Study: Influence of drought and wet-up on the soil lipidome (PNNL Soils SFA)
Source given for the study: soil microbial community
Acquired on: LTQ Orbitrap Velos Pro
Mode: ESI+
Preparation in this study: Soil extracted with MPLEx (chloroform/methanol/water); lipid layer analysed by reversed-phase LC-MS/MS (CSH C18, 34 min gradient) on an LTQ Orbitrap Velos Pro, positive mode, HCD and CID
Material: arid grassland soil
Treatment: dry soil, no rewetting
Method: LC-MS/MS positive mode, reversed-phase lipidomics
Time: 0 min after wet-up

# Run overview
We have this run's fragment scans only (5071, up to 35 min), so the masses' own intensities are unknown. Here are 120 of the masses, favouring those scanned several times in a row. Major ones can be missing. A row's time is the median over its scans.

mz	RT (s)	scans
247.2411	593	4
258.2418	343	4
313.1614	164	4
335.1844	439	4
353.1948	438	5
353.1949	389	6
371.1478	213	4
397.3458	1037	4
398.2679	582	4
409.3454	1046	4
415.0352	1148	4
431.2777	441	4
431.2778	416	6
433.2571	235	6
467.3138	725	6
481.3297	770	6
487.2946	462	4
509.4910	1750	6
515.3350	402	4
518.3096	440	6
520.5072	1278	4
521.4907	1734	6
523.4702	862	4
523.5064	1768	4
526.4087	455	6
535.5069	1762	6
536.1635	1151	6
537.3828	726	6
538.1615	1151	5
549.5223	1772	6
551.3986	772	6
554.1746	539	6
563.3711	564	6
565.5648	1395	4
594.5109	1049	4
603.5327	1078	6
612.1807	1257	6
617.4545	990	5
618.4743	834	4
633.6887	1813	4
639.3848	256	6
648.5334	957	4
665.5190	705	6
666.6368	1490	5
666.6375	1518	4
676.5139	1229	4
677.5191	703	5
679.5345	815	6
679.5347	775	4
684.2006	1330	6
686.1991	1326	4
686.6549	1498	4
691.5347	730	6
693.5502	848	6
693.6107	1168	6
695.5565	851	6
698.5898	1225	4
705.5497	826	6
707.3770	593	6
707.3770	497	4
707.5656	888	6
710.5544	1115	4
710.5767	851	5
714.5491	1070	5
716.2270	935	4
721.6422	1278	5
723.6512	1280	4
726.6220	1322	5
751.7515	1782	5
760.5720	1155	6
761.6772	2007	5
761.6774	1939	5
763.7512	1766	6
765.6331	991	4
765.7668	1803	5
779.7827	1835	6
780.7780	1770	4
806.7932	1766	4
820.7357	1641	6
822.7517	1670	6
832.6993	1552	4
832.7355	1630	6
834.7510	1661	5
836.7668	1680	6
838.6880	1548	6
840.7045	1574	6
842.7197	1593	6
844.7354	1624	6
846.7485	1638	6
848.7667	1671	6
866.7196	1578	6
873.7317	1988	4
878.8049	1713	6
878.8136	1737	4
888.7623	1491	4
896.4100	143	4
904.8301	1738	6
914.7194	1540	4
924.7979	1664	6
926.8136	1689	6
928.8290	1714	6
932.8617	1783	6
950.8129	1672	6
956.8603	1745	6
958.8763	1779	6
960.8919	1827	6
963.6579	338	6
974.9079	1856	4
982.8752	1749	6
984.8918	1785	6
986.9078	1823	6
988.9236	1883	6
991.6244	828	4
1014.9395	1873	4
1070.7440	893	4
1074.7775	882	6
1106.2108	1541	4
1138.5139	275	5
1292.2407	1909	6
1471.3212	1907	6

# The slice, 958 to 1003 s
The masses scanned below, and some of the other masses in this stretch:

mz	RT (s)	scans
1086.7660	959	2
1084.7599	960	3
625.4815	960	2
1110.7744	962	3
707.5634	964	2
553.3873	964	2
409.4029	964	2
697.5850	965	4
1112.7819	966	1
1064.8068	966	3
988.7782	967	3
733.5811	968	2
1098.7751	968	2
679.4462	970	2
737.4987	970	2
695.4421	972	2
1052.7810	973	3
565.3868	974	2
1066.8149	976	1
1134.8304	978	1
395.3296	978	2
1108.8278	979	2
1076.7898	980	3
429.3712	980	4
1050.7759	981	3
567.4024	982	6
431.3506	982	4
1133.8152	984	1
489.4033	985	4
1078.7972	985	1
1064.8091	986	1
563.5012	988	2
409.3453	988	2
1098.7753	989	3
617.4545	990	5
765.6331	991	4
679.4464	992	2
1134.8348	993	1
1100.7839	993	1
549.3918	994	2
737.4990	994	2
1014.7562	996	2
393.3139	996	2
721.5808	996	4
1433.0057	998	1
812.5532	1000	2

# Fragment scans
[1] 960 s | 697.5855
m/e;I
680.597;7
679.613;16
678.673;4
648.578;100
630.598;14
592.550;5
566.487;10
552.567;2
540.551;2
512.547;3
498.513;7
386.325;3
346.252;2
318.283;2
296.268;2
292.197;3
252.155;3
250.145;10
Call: Reads as inorganic or metal-containing ion. A better scan would help confirm this. (p = 0.76)

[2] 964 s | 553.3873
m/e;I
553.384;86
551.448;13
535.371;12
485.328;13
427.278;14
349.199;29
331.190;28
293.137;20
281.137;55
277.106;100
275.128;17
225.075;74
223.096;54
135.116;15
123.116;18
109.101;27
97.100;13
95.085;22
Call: C35H53O5+; most likely C35H52O5 as [M+H]+. No structure assigned. (p = 0.76).
Annotated peaks:
  553.384: C35H53O5+ (precursor)
  349.199: C20H29O5+
  331.190: C20H27O4+
  293.137: C16H21O5+
  281.137: C15H21O5+
  277.106: C15H17O5+
  275.128: C16H19O4+
  225.075: C11H13O5+
  223.096: C12H15O4+
  135.116: C10H15+
  123.116: C9H15+
  109.101: C8H13+
  97.100: C7H13+
  95.085: C7H11+

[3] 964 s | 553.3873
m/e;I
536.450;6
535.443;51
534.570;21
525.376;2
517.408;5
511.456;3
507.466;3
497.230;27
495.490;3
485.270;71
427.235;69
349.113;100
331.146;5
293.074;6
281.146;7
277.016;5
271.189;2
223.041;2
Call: Tentative composition C35H53O5+. A better scan would help confirm this. Much of the strong signal is not assigned to this ion.

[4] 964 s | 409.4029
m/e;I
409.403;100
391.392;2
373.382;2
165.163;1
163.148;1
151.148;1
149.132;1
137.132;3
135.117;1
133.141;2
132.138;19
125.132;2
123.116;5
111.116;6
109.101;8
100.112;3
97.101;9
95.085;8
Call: C27H53O2+; most likely C27H52O2 as [M+H]+. No structure assigned. (p = 0.78).
Annotated peaks:
  409.403: C27H53O2+ (precursor)
  391.392: C27H51O+ (loss of H2O)
  373.382: C27H49+ (loss of 2 H2O)
  165.163: C12H21+
  163.148: C12H19+
  151.148: C11H19+
  149.132: C11H17+
  137.132: C10H17+
  135.117: C10H15+
  125.132: C9H17+
  123.116: C9H15+
  111.116: C8H15+
  109.101: C8H13+
  97.101: C7H13+
  95.085: C7H11+

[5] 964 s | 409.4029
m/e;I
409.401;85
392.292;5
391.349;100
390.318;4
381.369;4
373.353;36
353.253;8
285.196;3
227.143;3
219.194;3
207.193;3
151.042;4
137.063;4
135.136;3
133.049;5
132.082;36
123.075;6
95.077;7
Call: Tentative composition C27H53O2+. A better scan would help confirm this. Much of the strong signal is not assigned to this ion.

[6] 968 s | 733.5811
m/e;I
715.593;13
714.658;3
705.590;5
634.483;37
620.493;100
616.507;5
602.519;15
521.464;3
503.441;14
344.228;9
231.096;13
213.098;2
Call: Formula candidates: C40H82N2O7P+, score 0.20. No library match.

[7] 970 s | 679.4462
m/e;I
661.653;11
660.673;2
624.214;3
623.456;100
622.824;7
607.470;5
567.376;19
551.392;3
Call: C42H64O5P+; most likely C42H63O5P as [M+H]+. No structure assigned. A better scan would help confirm this. (p = 0.82).
Candidates for C42H63O5P [M+H]+, with the chance of each:
  CC(C)(C)c1ccc(OP(=O)(Oc2ccc(C(C)(C)C)cc2C(C)(C)C)Oc2ccc(C(C)(C)CO)cc2C(C)(C)C)c(C(C)(C)C)c1 (in silico), p=0.12
  CC(C)(C)c1ccc(OP(=O)(Oc2ccc(C(C)(C)C)cc2C(C)(C)C)Oc2ccc(C(C)(C)C)cc2C(C)(C)CO)c(C(C)(C)C)c1 (in silico), p=0.03
  not listed, p=0.85
Annotated peaks:
  623.456: C40H64O3P+ (loss of C2O2)

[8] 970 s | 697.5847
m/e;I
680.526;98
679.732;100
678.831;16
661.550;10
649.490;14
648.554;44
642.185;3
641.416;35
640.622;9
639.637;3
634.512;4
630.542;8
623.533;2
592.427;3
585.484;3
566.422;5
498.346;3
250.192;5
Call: Reads as inorganic or metal-containing ion. A better scan would help confirm this. (p = 0.78)

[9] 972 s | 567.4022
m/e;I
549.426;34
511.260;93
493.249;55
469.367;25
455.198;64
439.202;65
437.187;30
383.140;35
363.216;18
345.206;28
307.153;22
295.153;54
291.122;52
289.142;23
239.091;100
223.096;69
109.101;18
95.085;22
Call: C36H55O5+; most likely C36H54O5 as [M+H]+. No structure assigned. (p = 0.83).
Annotated peaks:
  469.367: C31H49O3+ (loss of C5H6O2)
  363.216: C21H31O5+
  345.206: C21H29O4+
  307.153: C17H23O5+
  295.153: C16H23O5+
  291.122: C16H19O5+
  289.142: C17H21O4+
  239.091: C12H15O5+
  223.096: C12H15O4+
  109.101: C8H13+
  95.085: C7H11+

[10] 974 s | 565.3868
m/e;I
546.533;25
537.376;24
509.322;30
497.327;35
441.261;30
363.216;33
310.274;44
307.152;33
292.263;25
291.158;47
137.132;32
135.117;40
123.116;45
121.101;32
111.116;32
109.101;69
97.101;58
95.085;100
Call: C36H53O5+; most likely C36H52O5 as [M+H]+. No structure assigned. (p = 0.76).
Annotated peaks:
  509.322: C32H45O5+ (loss of C4H8)
  497.327: C31H45O5+ (loss of C5H8)
  441.261: C27H37O5+ (loss of C9H16)
  363.216: C21H31O5+
  307.152: C17H23O5+
  291.158: C17H23O4+
  137.132: C10H17+
  135.117: C10H15+
  123.116: C9H15+
  121.101: C9H13+
  111.116: C8H15+
  109.101: C8H13+
  97.101: C7H13+
  95.085: C7H11+

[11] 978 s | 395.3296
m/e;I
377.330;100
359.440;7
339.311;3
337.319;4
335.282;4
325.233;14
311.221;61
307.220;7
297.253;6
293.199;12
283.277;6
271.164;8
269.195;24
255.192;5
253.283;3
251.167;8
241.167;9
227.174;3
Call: The ion is C28H43O+. A better scan would help confirm this. Much of the strong signal is not assigned to this ion.

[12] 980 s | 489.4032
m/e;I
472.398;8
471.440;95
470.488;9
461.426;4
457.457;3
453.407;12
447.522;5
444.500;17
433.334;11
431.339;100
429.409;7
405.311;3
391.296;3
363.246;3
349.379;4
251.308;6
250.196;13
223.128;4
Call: Tentative composition C30H53N2O3+. A better scan would help confirm this.

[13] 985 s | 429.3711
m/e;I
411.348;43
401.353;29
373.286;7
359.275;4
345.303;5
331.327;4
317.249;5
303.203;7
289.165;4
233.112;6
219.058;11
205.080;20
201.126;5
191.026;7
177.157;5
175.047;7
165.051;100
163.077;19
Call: The ion is C29H49O2+. A better scan would help confirm this. Much of the strong signal is not assigned to this ion.

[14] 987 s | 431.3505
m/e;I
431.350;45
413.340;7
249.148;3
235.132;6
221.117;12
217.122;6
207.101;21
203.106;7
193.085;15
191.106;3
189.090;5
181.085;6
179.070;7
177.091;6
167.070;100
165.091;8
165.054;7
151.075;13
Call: The ion is C28H47O3+. (p = 0.99).
Annotated peaks:
  431.350: C28H47O3+ (precursor)
  413.340: C28H45O2+ (loss of H2O)
  235.132: C14H19O3+ (loss of C14H28)
  221.117: C13H17O3+
  217.122: C14H17O2+
  207.101: C12H15O3+
  203.106: C13H15O2+
  193.085: C11H13O3+
  189.090: C12H13O2+
  181.085: C10H13O3+
  179.070: C10H11O3+
  177.091: C11H13O2+
  167.070: C9H11O3+
  165.091: C10H13O2+
  165.054: C9H9O3+
  151.075: C9H11O2+

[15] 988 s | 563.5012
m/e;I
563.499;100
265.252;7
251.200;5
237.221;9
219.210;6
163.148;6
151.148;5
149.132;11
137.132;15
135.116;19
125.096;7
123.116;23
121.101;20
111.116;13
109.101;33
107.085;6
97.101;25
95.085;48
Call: The ion is C36H67O4+. (p = 0.99).
Annotated peaks:
  563.499: C36H67O4+ (precursor)
  265.252: C18H33O+
  251.200: C16H27O2+
  237.221: C16H29O+
  219.210: C16H27+
  163.148: C12H19+
  151.148: C11H19+
  149.132: C11H17+
  137.132: C10H17+
  135.116: C10H15+
  125.096: C8H13O+
  123.116: C9H15+
  121.101: C9H13+
  111.116: C8H15+
  109.101: C8H13+
  107.085: C8H11+
  97.101: C7H13+
  95.085: C7H11+

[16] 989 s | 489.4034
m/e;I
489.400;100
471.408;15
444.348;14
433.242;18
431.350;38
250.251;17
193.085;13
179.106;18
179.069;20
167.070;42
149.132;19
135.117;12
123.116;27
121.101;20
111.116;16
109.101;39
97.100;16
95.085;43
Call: Formula candidates: C30H53N2O3+, score 0.63. If right, neutral C30H52N2O3, [M+H]+. If C30H53N2O3+: fragments: 431.350 C28H47O3+, 250.251 C17H32N+, 193.085 C11H13O3+, 179.106 C11H15O2+, 167.070 C9H11O3+, 149.132 C11H17+, 135.117 C10H15+, 123.116 C9H15+, 121.101 C9H13+, 111.116 C8H15+, 109.101 C8H13+, 97.100 C7H13+, 95.085 C7H11+. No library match.

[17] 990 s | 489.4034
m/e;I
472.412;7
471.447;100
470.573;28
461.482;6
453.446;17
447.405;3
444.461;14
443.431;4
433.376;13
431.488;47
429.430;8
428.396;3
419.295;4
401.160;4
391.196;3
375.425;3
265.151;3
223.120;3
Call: Tentative composition C30H53N2O3+. A better scan would help confirm this. Much of the strong signal is not assigned to this ion.

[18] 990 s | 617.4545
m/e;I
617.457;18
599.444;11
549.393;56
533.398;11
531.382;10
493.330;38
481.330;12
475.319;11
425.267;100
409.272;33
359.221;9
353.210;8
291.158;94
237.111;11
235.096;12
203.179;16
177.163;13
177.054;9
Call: Mass differences fit H2O to 599.444, C5H8 to 549.393. Formula candidates: C41H61O4+, score 0.87. If right, neutral C41H60O4, [M+H]+. If C41H61O4+: assigned product ions: 599.444 C41H59O3+, 549.393 C36H53O4+, 533.398 C36H53O3+, 531.382 C36H51O3+, 493.330 C32H45O4+, 481.330 C31H45O4+, 475.319 C32H43O3+, 425.267 C27H37O4+, 409.272 C27H37O3+, 359.221 C22H31O4+, 353.210 C23H29O3+, 291.158 C17H23O4+, 237.111 C13H17O4+, 235.096 C13H15O4+, 203.179 C15H23+, 177.163 C13H21+, 177.054 C10H9O3+. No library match.

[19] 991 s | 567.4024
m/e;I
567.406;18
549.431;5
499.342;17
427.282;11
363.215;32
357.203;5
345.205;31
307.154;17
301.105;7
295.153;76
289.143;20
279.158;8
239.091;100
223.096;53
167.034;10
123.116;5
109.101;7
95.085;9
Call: Tentatively Furoadhyperforin B, CCC(C)C(=O)C12C(=O)C3=C(OC(C(C)(C)O)C3)C(CC=C(C)C)(CC(CC=C(C)C)C1(C)CCC=C(C)C)C2=O or a related isomer (C36H54O5, [M+H]+). (p = 0.52).
Annotated peaks:
  567.406: C36H55O5+ (precursor)
  499.342: C31H47O5+ (loss of C5H8)
  427.282: C27H39O4+ (loss of C9H16O)
  363.215: C21H31O5+
  357.203: C22H29O4+
  345.205: C21H29O4+
  307.154: C17H23O5+
  301.105: C17H17O5+
  295.153: C16H23O5+
  289.143: C17H21O4+
  279.158: C16H23O4+
  239.091: C12H15O5+
  223.096: C12H15O4+
  167.034: C8H7O4+
  123.116: C9H15+
  109.101: C8H13+
  95.085: C7H11+

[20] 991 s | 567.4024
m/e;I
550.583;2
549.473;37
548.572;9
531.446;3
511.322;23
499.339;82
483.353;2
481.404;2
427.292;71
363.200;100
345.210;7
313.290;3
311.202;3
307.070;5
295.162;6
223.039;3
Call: Tentative composition C36H55O5+. Much of the strong signal is not assigned to this ion.

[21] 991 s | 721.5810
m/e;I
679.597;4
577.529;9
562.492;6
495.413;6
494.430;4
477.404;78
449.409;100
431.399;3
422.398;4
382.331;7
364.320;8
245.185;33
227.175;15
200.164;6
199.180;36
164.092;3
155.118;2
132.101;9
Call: Small ions: 132.101 C6H14NO2+. Formula candidates: C39H82N2O7P+, score 0.14; C41H77N4O6+, score 0.11. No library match.

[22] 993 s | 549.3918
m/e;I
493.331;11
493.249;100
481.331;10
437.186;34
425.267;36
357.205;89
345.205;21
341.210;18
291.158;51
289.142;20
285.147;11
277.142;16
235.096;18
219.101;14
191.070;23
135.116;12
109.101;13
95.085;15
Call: Tentative composition C36H53O4+. (p = 0.56).
Annotated peaks:
  493.331: C32H45O4+ (loss of C4H8)
  481.331: C31H45O4+ (loss of C5H8)
  425.267: C27H37O4+ (loss of C9H16)
  357.205: C22H29O4+ (loss of C14H24)
  345.205: C21H29O4+
  341.210: C22H29O3+
  291.158: C17H23O4+
  289.142: C17H21O4+
  285.147: C18H21O3+
  277.142: C16H21O4+
  235.096: C13H15O4+
  219.101: C13H15O3+
  191.070: C11H11O3+
  135.116: C10H15+
  109.101: C8H13+
  95.085: C7H11+

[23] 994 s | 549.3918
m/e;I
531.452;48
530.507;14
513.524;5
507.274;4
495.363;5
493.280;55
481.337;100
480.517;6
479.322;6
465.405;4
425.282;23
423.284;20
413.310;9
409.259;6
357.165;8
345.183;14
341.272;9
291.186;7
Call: Tentative composition C36H53O4+. Much of the strong signal is not assigned to this ion.

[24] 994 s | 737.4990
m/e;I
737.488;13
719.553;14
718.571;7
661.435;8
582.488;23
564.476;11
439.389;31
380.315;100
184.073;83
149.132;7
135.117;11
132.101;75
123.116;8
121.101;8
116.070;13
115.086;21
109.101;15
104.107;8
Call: Small ions: 149.132 C11H17+, 135.117 C10H15+, 132.101 C6H14NO2+, 123.116 C9H15+, 121.101 C9H13+, 116.070 C5H10NO2+, 115.086 C5H11N2O+, 109.101 C8H13+, 104.107 C5H14NO+. No confident formula. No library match.

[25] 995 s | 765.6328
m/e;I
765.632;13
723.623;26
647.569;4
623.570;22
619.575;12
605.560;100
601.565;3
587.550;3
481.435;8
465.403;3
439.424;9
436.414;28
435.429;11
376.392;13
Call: Mass differences fit C2H2O to 723.623, C6H10O4 to 619.575. No confident formula. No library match.

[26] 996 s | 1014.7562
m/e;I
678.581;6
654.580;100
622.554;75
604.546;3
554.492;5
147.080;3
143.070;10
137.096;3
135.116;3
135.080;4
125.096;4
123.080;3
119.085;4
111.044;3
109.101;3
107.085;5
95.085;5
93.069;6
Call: Small ions: 143.070 C7H11O3+, 107.085 C8H11+, 95.085 C7H11+, 93.069 C7H9+. No confident formula. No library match.

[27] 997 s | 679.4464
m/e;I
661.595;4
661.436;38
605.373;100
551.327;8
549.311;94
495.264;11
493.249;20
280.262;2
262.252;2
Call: Mass differences fit H2O to 661.436. Formula candidates: C44H59N2O4+, score 0.17. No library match.

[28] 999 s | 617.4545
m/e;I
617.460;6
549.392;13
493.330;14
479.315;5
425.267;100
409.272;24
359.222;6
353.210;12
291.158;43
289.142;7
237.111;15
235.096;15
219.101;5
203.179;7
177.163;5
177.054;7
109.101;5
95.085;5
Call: Mass differences fit C5H8 to 549.392. Formula candidates: C41H61O4+, score 0.87. If right, neutral C41H60O4, [M+H]+. If C41H61O4+: peaks explained: 549.392 C36H53O4+, 493.330 C32H45O4+, 479.315 C31H43O4+, 425.267 C27H37O4+, 409.272 C27H37O3+, 359.222 C22H31O4+, 353.210 C23H29O3+, 291.158 C17H23O4+, 289.142 C17H21O4+, 237.111 C13H17O4+, 235.096 C13H15O4+, 219.101 C13H15O3+, 203.179 C15H23+, 177.163 C13H21+, 177.054 C10H9O3+, 109.101 C8H13+, 95.085 C7H11+. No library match.

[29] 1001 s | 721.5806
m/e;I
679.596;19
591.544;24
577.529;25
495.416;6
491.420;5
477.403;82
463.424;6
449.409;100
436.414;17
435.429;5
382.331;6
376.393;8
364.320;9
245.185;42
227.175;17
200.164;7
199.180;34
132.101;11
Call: Small ions: 132.101 C6H14NO2+. Formula candidates: C41H77N4O6+, score 0.11; C39H82N2O7P+, score 0.09. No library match.

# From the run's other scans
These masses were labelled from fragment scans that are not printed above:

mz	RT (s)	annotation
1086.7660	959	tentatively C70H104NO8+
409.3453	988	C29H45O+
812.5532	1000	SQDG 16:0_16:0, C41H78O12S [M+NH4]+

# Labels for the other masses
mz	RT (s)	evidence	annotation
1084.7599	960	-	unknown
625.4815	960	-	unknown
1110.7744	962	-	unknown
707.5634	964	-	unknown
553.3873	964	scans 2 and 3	probably C35H52O5 [M+H]+
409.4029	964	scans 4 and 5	probably C27H52O2 [M+H]+
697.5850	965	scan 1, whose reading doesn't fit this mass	unknown
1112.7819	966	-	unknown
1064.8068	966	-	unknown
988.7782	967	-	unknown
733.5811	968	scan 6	unknown
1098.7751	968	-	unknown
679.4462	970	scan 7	probably C42H63O5P [M+H]+
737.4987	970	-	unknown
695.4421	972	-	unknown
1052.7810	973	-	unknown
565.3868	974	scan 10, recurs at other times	probably C36H52O5 [M+H]+ (perhaps background, or a peak's tail)
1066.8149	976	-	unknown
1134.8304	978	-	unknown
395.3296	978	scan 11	probably C28H43O+ (the spectrum may be mixed)
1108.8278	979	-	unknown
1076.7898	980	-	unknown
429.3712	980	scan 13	probably C29H49O2+ (the spectrum may be mixed)
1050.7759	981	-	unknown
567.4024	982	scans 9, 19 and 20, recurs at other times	tentatively Furoadhyperforin B or an isomer, C36H54O5 [M+H]+ (perhaps background, or a peak's tail)
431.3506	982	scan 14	C28H47O3+
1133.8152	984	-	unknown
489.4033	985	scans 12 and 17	tentatively C30H53N2O3+
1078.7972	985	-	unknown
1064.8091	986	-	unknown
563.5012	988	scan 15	C36H67O4+
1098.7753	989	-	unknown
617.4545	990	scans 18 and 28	unknown
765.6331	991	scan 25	unknown
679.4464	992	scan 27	unknown
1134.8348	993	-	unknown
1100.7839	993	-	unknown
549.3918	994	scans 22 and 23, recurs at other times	tentatively C36H53O4+ (perhaps background, or a peak's tail)
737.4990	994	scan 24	unknown
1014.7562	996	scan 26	unknown
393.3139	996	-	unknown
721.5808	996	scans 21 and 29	unknown
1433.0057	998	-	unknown